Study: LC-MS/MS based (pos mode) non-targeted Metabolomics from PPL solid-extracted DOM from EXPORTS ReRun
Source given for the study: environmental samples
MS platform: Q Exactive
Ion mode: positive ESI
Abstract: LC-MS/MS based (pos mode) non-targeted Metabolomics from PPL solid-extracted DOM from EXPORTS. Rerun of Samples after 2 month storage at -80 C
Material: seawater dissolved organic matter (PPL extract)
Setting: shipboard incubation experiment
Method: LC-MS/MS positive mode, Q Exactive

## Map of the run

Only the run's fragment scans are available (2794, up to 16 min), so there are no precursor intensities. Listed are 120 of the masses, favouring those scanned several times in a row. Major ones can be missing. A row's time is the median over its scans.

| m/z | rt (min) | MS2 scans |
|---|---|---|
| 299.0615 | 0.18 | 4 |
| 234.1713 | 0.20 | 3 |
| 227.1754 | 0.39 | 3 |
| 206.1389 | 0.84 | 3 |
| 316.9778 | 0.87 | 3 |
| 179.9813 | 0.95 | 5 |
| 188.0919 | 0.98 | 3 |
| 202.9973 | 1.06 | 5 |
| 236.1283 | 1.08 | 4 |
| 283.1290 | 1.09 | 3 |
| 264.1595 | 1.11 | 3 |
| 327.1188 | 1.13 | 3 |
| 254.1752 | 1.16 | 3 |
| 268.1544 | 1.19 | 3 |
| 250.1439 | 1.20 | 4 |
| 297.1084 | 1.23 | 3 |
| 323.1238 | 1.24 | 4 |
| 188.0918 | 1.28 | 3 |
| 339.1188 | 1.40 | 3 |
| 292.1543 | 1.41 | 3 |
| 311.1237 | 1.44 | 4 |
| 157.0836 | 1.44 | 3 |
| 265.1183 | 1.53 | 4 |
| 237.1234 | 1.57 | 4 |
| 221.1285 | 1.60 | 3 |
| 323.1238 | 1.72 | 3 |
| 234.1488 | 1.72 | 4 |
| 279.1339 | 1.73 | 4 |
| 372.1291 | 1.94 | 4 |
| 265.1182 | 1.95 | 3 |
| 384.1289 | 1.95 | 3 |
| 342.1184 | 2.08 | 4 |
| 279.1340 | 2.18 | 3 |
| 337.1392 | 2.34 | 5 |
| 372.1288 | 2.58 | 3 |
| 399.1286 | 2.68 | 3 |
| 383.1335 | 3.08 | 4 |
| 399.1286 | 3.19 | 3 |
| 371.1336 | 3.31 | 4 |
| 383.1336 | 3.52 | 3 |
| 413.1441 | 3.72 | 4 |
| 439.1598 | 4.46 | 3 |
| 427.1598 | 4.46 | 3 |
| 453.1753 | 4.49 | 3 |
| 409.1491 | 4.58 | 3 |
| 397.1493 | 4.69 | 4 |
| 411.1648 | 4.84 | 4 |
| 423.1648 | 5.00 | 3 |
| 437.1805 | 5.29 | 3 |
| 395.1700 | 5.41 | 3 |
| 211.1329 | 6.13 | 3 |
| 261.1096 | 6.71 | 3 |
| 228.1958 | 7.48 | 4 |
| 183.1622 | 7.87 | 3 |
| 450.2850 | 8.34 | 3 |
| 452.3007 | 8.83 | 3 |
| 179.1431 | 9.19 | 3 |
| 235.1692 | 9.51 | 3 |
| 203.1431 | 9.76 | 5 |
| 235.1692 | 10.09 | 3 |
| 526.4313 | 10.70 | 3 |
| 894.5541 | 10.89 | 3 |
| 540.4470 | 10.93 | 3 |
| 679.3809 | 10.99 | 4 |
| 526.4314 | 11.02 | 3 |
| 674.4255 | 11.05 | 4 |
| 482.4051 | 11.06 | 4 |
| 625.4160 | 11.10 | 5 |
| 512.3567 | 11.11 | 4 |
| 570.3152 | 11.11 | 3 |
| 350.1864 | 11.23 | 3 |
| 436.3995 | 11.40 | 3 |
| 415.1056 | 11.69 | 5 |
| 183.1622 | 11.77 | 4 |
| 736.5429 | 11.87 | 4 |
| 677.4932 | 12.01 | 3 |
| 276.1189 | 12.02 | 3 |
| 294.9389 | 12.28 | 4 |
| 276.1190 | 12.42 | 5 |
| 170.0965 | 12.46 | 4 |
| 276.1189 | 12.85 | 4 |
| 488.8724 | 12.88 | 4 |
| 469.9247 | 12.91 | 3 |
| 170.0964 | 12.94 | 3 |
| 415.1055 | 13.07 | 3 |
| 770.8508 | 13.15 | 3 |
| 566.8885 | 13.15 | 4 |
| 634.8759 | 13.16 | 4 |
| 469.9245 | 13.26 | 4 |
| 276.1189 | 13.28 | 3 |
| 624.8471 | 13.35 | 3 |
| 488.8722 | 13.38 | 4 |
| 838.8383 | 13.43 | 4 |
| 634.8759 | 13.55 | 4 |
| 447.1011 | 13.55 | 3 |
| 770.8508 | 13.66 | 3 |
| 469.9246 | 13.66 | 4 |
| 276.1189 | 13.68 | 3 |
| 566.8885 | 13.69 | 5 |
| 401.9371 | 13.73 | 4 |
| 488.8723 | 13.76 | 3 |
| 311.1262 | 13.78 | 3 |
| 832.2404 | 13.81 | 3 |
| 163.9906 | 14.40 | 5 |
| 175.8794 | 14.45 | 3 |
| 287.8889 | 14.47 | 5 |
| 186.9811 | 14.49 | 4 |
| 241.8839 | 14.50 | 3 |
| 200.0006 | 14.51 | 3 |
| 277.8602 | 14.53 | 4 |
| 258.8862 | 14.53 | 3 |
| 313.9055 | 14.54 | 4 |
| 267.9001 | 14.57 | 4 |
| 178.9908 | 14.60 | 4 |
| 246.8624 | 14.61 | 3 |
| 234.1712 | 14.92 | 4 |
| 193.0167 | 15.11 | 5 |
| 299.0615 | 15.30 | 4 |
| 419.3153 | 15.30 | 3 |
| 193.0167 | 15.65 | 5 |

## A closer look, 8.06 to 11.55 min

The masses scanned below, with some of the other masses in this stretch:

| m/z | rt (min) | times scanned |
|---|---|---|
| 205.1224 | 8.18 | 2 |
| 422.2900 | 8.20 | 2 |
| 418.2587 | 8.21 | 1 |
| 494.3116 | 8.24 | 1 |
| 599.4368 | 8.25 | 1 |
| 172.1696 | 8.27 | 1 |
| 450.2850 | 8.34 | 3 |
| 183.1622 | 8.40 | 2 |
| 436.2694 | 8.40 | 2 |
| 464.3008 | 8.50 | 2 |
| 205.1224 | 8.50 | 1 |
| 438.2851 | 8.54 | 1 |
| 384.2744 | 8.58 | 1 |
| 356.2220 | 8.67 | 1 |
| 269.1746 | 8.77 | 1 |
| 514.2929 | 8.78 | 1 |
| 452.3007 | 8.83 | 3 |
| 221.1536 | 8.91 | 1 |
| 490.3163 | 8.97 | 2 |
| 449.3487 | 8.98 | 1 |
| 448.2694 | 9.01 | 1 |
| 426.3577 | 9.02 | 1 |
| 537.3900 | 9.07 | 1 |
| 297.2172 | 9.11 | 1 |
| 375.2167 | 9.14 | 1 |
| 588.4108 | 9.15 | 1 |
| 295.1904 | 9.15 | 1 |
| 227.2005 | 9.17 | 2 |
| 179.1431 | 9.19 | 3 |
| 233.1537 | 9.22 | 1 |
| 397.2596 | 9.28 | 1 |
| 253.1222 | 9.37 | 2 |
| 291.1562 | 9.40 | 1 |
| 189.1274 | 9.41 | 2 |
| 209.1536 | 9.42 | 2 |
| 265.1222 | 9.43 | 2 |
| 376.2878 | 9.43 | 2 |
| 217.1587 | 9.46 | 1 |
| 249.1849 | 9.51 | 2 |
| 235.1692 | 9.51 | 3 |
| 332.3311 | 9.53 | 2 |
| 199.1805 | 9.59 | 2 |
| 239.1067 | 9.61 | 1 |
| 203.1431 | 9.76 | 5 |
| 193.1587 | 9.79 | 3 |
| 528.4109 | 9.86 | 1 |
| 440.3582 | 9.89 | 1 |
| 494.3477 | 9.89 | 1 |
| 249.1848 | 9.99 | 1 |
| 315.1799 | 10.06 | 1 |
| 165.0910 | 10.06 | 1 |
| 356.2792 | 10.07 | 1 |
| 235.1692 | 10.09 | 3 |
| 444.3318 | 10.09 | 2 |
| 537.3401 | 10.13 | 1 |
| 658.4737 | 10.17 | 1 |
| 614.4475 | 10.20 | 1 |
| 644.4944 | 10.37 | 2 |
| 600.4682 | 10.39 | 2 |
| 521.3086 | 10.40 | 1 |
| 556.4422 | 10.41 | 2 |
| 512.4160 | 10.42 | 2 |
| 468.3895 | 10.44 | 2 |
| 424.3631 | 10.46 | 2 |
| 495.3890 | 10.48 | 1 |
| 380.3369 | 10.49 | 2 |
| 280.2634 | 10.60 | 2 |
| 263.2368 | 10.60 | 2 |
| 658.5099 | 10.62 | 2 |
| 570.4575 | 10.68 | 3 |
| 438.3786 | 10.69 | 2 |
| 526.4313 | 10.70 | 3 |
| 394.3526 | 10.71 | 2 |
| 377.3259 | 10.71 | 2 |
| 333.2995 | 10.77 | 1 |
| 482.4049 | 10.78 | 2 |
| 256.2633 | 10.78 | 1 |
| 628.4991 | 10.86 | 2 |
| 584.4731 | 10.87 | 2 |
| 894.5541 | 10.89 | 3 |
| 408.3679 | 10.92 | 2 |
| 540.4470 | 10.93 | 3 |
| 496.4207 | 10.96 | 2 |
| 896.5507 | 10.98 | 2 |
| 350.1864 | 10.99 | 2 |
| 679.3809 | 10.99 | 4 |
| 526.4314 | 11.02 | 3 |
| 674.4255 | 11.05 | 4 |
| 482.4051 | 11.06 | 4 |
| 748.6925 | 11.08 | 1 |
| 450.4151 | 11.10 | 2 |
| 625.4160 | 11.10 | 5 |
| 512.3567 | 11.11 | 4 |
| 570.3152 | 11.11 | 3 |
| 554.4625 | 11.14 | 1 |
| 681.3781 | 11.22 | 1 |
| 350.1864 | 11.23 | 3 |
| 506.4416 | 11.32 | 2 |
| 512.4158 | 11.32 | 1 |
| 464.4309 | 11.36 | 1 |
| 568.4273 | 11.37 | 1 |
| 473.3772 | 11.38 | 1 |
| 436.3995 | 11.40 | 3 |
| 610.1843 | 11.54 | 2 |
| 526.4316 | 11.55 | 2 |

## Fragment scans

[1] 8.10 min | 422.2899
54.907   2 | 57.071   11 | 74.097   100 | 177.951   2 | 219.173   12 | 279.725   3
Best ion formula, uncertain: C24H40NO5+.
Peaks:
74.097 = C4H12N+
57.071 = C4H9+

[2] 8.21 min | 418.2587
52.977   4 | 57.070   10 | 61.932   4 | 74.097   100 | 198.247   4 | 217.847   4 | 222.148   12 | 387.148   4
Small ions: 74.097 C4H12N+, 57.070 C4H9+.

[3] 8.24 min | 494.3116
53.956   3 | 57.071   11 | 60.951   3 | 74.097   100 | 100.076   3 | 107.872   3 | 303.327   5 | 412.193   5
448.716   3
Best ion formula, uncertain: C27H44NO7+. Another ion of the same compound would help confirm this.
Peaks:
74.097 = C4H12N+
57.071 = C4H9+

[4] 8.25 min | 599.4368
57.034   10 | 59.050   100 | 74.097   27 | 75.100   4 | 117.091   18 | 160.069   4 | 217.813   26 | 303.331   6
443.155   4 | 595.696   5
[M+H]+ of C30H62O11; a weak lead is PPG (10), CC(O)COC(C)COC(C)COC(C)COC(C)COC(C)COC(C)COC(C)COC(C)COC(C)CO or something close to it. Another ion of the same compound would help confirm this.
Peaks:
117.091 = C6H13O2+
59.050 = C3H7O+
57.034 = C3H5O+

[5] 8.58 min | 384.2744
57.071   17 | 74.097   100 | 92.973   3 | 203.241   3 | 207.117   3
Composition C21H38NO5+; not identified further.
Peaks:
74.097 = C4H12N+
57.071 = C4H9+

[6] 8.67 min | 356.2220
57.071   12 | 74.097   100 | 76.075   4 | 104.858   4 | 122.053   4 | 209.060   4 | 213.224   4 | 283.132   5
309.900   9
Best ion formula, uncertain: C22H30NO3+. Another ion of the same compound would help confirm this.
Peaks:
76.075 = C3H10NO+
74.097 = C4H12N+
57.071 = C4H9+

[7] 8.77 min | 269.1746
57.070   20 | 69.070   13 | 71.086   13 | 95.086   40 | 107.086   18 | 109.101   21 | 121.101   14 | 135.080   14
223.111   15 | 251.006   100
Composition C15H25O4+; not identified further.
Peaks:
135.080 = C9H11O+
121.101 = C9H13+
109.101 = C8H13+
107.086 = C8H11+
95.086 = C7H11+
71.086 = C5H11+
69.070 = C5H9+
57.070 = C4H9+

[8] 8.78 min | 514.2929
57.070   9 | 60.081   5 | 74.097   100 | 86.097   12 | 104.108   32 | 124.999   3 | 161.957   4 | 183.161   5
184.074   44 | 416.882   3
Fragments are those of a lysophosphatidylcholine. Mass fits LPC 18:5, C26H44NO7P, as [M+H]+.
Peaks:
184.074 = C5H15NO4P+
104.108 = C5H14NO+
86.097 = C5H12N+
74.097 = C4H12N+
60.081 = C3H10N+
57.070 = C4H9+

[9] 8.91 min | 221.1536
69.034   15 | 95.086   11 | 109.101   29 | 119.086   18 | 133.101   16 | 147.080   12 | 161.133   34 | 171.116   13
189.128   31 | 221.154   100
Composition C14H21O2+; not identified further.
Peaks:
221.154 = C14H21O2+ precursor
189.128 = C13H17O+ (loss of CH4O)
171.116 = C13H15+
161.133 = C12H17+ (loss of C2H4O2)
147.080 = C10H11O+ (loss of C4H10O)
133.101 = C10H13+ (loss of C4H8O2)
119.086 = C9H11+
109.101 = C8H13+
95.086 = C7H11+
69.034 = C4H5O+

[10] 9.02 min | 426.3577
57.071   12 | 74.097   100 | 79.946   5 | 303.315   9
Best ion formula, uncertain: C25H48NO4+.
Peaks:
74.097 = C4H12N+
57.071 = C4H9+

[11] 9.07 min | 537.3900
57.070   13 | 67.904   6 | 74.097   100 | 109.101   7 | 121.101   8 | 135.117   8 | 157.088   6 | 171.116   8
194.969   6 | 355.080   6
Small ions: 135.117 C10H15+, 121.101 C9H13+, 109.101 C8H13+, 74.097 C4H12N+. Ranked ion formulas (unconfirmed): C30H53N2O6+ 0.45.

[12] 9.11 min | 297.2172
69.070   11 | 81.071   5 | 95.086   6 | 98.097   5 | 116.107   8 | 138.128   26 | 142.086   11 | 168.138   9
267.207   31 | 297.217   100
Composition C16H29N2O3+; not identified further.
Peaks:
297.217 = C16H29N2O3+ precursor
267.207 = C15H27N2O2+ (loss of CH2O)
168.138 = C10H18NO+
142.086 = C7H12NO2+
138.128 = C9H16N+
116.107 = C6H14NO+
98.097 = C6H12N+
95.086 = C7H11+
81.071 = C6H9+
69.070 = C5H9+

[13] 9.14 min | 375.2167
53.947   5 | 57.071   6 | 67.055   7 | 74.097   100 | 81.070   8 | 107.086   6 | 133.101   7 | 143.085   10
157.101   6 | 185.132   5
Small ions: 133.101 C10H13+, 107.086 C8H11+, 81.070 C6H9+, 74.097 C4H12N+.

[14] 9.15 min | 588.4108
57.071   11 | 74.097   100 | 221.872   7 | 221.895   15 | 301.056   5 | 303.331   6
Small ions: 74.097 C4H12N+. Ranked ion formulas (unconfirmed): C31H58NO9+ 0.33.

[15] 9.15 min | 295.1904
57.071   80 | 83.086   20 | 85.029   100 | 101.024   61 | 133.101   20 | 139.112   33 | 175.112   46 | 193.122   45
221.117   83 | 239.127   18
Composition C17H27O4+; not identified further.
Peaks:
221.117 = C13H17O3+ (loss of C4H10O)
193.122 = C12H17O2+
175.112 = C12H15O+
139.112 = C9H15O+
133.101 = C10H13+
101.024 = C4H5O3+
85.029 = C4H5O2+
83.086 = C6H11+
57.071 = C4H9+

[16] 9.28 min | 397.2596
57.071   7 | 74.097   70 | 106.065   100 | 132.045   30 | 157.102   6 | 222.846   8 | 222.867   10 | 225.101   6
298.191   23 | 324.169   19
Ion C23H33N4O2+, likely [M+H]+ of C23H32N4O2; structure open.
Peaks:
157.102 = C12H13+
132.045 = C8H6NO+
106.065 = C7H8N+
74.097 = C4H12N+
57.071 = C4H9+
Chance of each structure for C23H32N4O2 [M+H]+:
CCCCNC(=O)Nc1ccc(Cc2ccc(NC(=O)NCCCC)cc2)cc1, p=0.52
CC(C)CNC(=O)Nc1ccc(Cc2ccc(NC(=O)NCC(C)C)cc2)cc1, p=0.13
not listed, p=0.35

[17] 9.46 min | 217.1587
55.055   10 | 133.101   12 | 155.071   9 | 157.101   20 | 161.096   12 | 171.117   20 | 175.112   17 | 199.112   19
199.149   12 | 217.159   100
Composition C15H21O+; not identified further.
Peaks:
217.159 = C15H21O+ precursor
199.149 = C15H19+ (loss of H2O)
175.112 = C12H15O+ (loss of C3H6)
171.117 = C13H15+ (loss of C2H6O)
161.096 = C11H13O+ (loss of C4H8)
157.101 = C12H13+ (loss of C3H8O)
133.101 = C10H13+ (loss of C5H8O)
55.055 = C4H7+
Chance of each structure for C15H22O2 [M+H-H2O]+:
9-phenyl nonanoic acid, O=C(O)CCCCCCCCc1ccccc1, p=0.19
8-(4-methylphenyl)octanoic acid, Cc1ccc(CCCCCCCC(=O)O)cc1, p=0.03
not listed, p=0.78

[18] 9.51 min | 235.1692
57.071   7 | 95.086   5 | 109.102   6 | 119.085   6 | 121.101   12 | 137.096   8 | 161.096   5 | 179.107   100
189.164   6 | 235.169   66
Composition C15H23O2+; not identified further.
Peaks:
235.169 = C15H23O2+ precursor
189.164 = C14H21+ (loss of CH2O2)
179.107 = C11H15O2+ (loss of C4H8)
161.096 = C11H13O+ (loss of C4H10O)
137.096 = C9H13O+ (loss of C6H10O)
121.101 = C9H13+
119.085 = C9H11+
109.102 = C8H13+
95.086 = C7H11+
57.071 = C4H9+

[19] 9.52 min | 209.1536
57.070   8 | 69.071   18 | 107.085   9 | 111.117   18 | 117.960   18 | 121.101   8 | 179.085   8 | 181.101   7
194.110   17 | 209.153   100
Composition C13H21O2+; not identified further.
Peaks:
209.153 = C13H21O2+ precursor
121.101 = C9H13+ (loss of C4H8O2)
111.117 = C8H15+ (loss of C5H6O2)
107.085 = C8H11+
69.071 = C5H9+
57.070 = C4H9+

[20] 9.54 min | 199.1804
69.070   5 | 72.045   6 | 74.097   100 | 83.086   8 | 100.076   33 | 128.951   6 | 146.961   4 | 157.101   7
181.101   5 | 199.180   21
Ion C11H23N2O+, likely [M+H]+ of C11H22N2O; structure open.
Peaks:
199.180 = C11H23N2O+ precursor
100.076 = C5H10NO+ (loss of C6H13N)
83.086 = C6H11+
74.097 = C4H12N+
72.045 = C3H6NO+
69.070 = C5H9+
Chance of each structure for C11H22N2O [M+H]+:
3-cyclohexyl-1,1-diethylurea, CCN(CC)C(=O)NC1CCCCC1, p=0.20
not listed, p=0.80

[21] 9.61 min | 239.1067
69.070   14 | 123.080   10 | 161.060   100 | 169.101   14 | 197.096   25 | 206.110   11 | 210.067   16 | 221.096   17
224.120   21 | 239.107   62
Composition C16H15O2+; not identified further.
Peaks:
239.107 = C16H15O2+ precursor
221.096 = C16H13O+ (loss of H2O)
210.067 = C14H10O2+•
197.096 = C14H13O+ (loss of C2H2O)
169.101 = C13H13+ (loss of C3H2O2)
161.060 = C10H9O2+ (loss of C6H6)
123.080 = C8H11O+
69.070 = C5H9+

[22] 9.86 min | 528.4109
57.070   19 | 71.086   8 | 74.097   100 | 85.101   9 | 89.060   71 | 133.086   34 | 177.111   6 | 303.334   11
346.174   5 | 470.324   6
Composition C26H58NO9+; not identified further. Class: Organooxygen compounds.
Peaks:
133.086 = C6H13O3+
89.060 = C4H9O2+
85.101 = C6H13+
71.086 = C5H11+
57.070 = C4H9+

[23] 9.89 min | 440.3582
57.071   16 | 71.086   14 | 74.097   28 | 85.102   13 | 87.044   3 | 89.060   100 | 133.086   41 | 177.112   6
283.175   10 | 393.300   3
Composition C22H50NO7+; not identified further. Class: Organooxygen compounds.
Peaks:
283.175 = C12H27O7+
177.112 = C8H17O4+
133.086 = C6H13O3+
89.060 = C4H9O2+
85.102 = C6H13+
71.086 = C5H11+
57.071 = C4H9+

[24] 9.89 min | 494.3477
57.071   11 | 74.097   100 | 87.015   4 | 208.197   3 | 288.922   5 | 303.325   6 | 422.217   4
Small ions: 74.097 C4H12N+. Ranked ion formulas (unconfirmed): C28H48NO6+ 0.32.

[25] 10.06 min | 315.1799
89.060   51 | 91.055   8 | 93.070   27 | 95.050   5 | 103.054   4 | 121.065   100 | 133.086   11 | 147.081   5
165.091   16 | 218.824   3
Composition C16H27O6+; not identified further. Class: Phenol ethers. May be an in-source fragment.
Peaks:
165.091 = C10H13O2+
147.081 = C10H11O+
133.086 = C6H13O3+
121.065 = C8H9O+
95.050 = C6H7O+
93.070 = C7H9+
91.055 = C7H7+
89.060 = C4H9O2+

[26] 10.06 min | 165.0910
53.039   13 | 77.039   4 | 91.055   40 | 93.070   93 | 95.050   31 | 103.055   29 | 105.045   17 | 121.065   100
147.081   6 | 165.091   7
Composition C10H13O2+; not identified further.
Peaks:
165.091 = C10H13O2+ precursor
147.081 = C10H11O+ (loss of H2O)
121.065 = C8H9O+ (loss of C2H4O)
103.055 = C8H7+ (loss of C2H6O2)
95.050 = C6H7O+ (loss of C4H6O)
93.070 = C7H9+ (loss of C3H4O2)
91.055 = C7H7+ (loss of C3H6O2)
77.039 = C6H5+ (loss of C4H8O2)
53.039 = C4H5+

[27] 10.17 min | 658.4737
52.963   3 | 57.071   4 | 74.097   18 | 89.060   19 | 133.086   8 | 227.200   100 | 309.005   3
[M+NH4]+ of C32H64O12; probably CCCCCCCCCCCC(=O)OCCOCCOCCOCCOCCOCCOCCOCCOCCOCCO or a near isomer. Class: Fatty Acyls.
Peaks:
227.200 = C14H27O2+
133.086 = C6H13O3+
89.060 = C4H9O2+
57.071 = C4H9+

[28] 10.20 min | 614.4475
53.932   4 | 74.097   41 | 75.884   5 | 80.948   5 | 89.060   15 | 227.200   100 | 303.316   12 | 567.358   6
Composition C30H64NO11+; not identified further. Class: Fatty Acyls.
Peaks:
227.200 = C14H27O2+
89.060 = C4H9O2+

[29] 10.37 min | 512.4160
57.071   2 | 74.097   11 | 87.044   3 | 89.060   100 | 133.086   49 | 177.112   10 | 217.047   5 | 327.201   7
[M+NH4]+ of C26H54O8; a weak lead is Dodecylheptaglycol, CCCCCCCCCCCCOCCOCCOCCOCCOCCOCCOCCO or something close to it. Class: Organooxygen compounds.
Peaks:
177.112 = C8H17O4+
133.086 = C6H13O3+
89.060 = C4H9O2+

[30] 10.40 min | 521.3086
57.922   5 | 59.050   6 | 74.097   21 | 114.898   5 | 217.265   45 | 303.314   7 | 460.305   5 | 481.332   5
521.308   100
Composition C27H46NaO8+; not identified further. Another ion of the same compound would help confirm this.

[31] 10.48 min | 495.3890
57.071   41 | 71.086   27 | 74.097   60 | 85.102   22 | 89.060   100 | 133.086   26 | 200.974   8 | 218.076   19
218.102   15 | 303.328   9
Elutes with scan 29, and the two masses fit one molecule, C26H54O8, as [M+NH4]+ there and [M+H]+ here. So this ion is probably C26H55O8+.
Peaks:
133.086 = C6H13O3+
89.060 = C4H9O2+
85.102 = C6H13+
71.086 = C5H11+
57.071 = C4H9+
Chance of each structure for C26H54O8 [M+H]+:
Dodecylheptaglycol, CCCCCCCCCCCCOCCOCCOCCOCCOCCOCCOCCO, p=0.48
not listed, p=0.52

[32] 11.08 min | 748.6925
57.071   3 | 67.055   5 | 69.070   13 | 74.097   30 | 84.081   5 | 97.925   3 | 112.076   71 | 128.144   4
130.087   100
Small ions: 130.087 C6H12NO2+, 112.076 C6H10NO+, 74.097 C4H12N+, 69.070 C5H9+, 67.055 C5H7+. Ranked ion formulas (unconfirmed): C46H90N3O4+ 0.23.

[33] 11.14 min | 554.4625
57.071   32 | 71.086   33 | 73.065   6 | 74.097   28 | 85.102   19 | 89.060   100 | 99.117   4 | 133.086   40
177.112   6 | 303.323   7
Composition C29H64NO8+; not identified further. Class: Organooxygen compounds.
Peaks:
99.117 = C7H15+
85.102 = C6H13+
73.065 = C4H9O+
71.086 = C5H11+
57.071 = C4H9+

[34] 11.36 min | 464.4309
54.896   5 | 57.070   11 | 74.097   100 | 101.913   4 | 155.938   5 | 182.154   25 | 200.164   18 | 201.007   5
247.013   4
Small ions: 74.097 C4H12N+, 57.070 C4H9+.

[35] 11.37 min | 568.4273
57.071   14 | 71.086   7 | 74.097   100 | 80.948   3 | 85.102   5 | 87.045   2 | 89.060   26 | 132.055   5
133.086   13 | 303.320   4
Small ions: 133.086 C6H13O3+, 89.060 C4H9O2+, 85.102 C6H13+, 74.097 C4H12N+, 71.086 C5H11+. Possible markers: 89.060 (polyethylene glycol unit).

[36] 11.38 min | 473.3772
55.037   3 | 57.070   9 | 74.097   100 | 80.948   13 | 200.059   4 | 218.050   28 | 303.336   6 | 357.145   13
Small ions: 74.097 C4H12N+, 57.070 C4H9+. Ranked ion formulas (unconfirmed): C26H53N2O3S+ 0.19.

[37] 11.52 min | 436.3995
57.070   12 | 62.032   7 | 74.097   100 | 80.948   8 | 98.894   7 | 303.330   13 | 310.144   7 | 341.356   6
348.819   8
Composition C24H54NO5+; not identified further. This scan alone may not settle the call.
Peaks:
57.070 = C4H9+

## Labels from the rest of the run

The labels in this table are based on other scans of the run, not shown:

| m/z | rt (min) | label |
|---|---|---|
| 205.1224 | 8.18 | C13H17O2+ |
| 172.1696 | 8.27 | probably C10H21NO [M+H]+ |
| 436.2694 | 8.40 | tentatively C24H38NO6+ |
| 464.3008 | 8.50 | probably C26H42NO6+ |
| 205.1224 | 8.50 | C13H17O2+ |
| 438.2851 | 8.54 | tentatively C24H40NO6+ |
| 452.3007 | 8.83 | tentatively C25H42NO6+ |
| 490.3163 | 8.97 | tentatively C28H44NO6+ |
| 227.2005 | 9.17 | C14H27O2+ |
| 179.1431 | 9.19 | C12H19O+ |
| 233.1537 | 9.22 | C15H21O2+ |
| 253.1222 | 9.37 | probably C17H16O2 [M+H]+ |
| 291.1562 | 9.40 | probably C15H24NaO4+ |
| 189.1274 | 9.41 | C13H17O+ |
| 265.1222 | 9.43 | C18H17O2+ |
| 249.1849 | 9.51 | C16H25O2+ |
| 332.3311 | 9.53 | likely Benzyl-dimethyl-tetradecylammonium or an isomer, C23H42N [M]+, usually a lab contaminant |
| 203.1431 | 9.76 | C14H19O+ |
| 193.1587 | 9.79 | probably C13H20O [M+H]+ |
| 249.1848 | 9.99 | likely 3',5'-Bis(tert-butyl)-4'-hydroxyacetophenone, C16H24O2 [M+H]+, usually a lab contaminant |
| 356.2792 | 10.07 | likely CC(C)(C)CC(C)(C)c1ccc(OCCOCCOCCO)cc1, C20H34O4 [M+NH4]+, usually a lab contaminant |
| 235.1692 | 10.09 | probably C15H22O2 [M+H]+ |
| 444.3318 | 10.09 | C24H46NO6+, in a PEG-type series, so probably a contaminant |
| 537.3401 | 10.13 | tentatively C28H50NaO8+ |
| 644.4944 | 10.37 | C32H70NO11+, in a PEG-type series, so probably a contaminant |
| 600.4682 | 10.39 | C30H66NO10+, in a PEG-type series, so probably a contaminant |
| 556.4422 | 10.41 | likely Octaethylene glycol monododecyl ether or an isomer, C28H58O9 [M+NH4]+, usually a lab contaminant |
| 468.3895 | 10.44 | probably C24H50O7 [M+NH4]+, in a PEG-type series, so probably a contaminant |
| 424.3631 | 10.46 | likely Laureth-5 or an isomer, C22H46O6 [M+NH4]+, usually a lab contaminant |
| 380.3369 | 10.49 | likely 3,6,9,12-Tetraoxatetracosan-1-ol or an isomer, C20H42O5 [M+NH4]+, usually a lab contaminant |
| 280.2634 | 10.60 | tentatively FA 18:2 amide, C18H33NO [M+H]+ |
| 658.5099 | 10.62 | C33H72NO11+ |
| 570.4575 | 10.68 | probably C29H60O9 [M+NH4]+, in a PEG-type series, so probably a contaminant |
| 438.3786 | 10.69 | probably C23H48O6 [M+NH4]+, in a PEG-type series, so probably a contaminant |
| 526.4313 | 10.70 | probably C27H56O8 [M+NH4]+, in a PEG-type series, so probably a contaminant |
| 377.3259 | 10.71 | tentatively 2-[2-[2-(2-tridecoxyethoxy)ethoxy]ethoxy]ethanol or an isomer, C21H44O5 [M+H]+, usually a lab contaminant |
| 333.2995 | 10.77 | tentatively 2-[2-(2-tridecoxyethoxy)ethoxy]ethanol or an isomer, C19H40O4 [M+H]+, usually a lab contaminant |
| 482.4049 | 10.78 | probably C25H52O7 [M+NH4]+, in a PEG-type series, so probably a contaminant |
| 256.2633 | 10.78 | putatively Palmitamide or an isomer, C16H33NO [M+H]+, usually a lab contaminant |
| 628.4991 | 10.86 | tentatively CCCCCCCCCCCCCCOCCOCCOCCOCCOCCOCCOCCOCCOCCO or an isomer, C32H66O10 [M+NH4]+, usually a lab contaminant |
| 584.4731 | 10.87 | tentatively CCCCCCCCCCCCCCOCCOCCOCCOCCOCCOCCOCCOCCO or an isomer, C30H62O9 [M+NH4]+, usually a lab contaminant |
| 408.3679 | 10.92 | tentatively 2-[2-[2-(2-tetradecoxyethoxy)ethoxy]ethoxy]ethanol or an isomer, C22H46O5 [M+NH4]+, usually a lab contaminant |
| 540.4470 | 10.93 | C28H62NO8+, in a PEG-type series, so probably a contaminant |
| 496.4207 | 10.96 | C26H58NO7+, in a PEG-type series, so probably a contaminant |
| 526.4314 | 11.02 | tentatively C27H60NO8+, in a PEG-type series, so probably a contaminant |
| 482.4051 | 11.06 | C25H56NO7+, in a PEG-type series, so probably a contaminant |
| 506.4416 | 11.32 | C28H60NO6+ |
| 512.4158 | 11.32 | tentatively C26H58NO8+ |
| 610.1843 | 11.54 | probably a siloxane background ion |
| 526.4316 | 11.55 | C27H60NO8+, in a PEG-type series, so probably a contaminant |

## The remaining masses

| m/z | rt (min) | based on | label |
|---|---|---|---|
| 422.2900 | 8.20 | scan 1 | tentatively C24H40NO5+ |
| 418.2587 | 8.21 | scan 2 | no label |
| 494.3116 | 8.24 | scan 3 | tentatively C27H44NO7+ |
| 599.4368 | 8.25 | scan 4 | tentatively PPG (10) or an isomer, C30H62O11 [M+H]+, usually a lab contaminant |
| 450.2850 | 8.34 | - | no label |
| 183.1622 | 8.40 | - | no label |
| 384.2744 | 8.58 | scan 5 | C21H38NO5+ |
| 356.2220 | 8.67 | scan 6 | tentatively C22H30NO3+ |
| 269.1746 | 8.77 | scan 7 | C15H25O4+ |
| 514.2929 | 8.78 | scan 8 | LPC 18:5, C26H44NO7P [M+H]+ |
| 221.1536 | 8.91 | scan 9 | C14H21O2+ |
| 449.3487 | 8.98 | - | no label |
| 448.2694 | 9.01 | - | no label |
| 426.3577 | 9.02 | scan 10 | tentatively C25H48NO4+ |
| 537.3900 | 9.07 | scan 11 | no label |
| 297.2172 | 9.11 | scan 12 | C16H29N2O3+ |
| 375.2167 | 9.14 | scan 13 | no label |
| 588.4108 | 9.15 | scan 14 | no label |
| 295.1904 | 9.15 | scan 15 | C17H27O4+ |
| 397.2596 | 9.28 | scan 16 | probably C23H32N4O2 [M+H]+ |
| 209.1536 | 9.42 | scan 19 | C13H21O2+ |
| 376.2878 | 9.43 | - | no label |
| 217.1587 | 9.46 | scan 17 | C15H21O+ |
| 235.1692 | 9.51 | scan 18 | C15H23O2+ |
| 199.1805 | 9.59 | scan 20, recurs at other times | probably C11H22N2O [M+H]+ (perhaps background, or a peak's tail) |
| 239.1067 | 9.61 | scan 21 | C16H15O2+ |
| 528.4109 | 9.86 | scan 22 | C26H58NO9+ |
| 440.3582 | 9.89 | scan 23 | C22H50NO7+ |
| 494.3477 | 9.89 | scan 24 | no label |
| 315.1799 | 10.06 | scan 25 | C16H27O6+ |
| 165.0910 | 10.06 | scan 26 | C10H13O2+ |
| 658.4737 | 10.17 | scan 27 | likely CCCCCCCCCCCC(=O)OCCOCCOCCOCCOCCOCCOCCOCCOCCOCCO or an isomer, C32H64O12 [M+NH4]+, usually a lab contaminant |
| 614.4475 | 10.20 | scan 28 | C30H64NO11+ |
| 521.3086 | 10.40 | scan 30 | probably C27H46NaO8+ |
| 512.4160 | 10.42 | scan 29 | tentatively Dodecylheptaglycol or an isomer, C26H54O8 [M+NH4]+, usually a lab contaminant |
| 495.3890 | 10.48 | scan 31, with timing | probably [M+H]+ of the molecule that gives 512.4160 (tentatively Dodecylheptaglycol or an isomer), usually a lab contaminant |
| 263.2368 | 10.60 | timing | probably [M+H-NH3]+ of the molecule that gives 280.2634 (tentatively FA 18:2 amide) |
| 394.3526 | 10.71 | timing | probably [M+NH4]+ of the molecule that gives 377.3259 (C21H44O5), usually a lab contaminant |
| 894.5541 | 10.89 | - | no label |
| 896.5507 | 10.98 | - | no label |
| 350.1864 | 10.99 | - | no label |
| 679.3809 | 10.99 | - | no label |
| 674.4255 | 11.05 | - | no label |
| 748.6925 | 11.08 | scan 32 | no label |
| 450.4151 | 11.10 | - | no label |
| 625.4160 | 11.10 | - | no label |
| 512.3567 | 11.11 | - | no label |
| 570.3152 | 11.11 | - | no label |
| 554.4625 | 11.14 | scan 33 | C29H64NO8+ |
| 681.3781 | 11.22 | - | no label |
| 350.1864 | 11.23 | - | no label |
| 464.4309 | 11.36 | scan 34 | no label |
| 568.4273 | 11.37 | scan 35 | no label |
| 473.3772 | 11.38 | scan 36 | no label |
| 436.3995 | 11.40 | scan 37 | probably C24H54NO5+ |

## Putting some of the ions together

- At 10.42 min, 2 masses probably come from one molecule, tentatively Dodecylheptaglycol or an isomer (C26H54O8), usually a lab contaminant: 512.4160 [M+NH4]+ and 495.3890 [M+H]+.
- At 10.60 min, 2 masses probably come from one molecule, tentatively FA 18:2 amide (C18H33NO): 280.2634 [M+H]+ and 263.2368 [M+H-NH3]+.
- At 10.71 min, 2 masses probably come from one molecule, tentatively 2-[2-[2-(2-tridecoxyethoxy)ethoxy]ethoxy]ethanol or an isomer (C21H44O5), usually a lab contaminant: 377.3259 [M+H]+ and 394.3526 [M+NH4]+.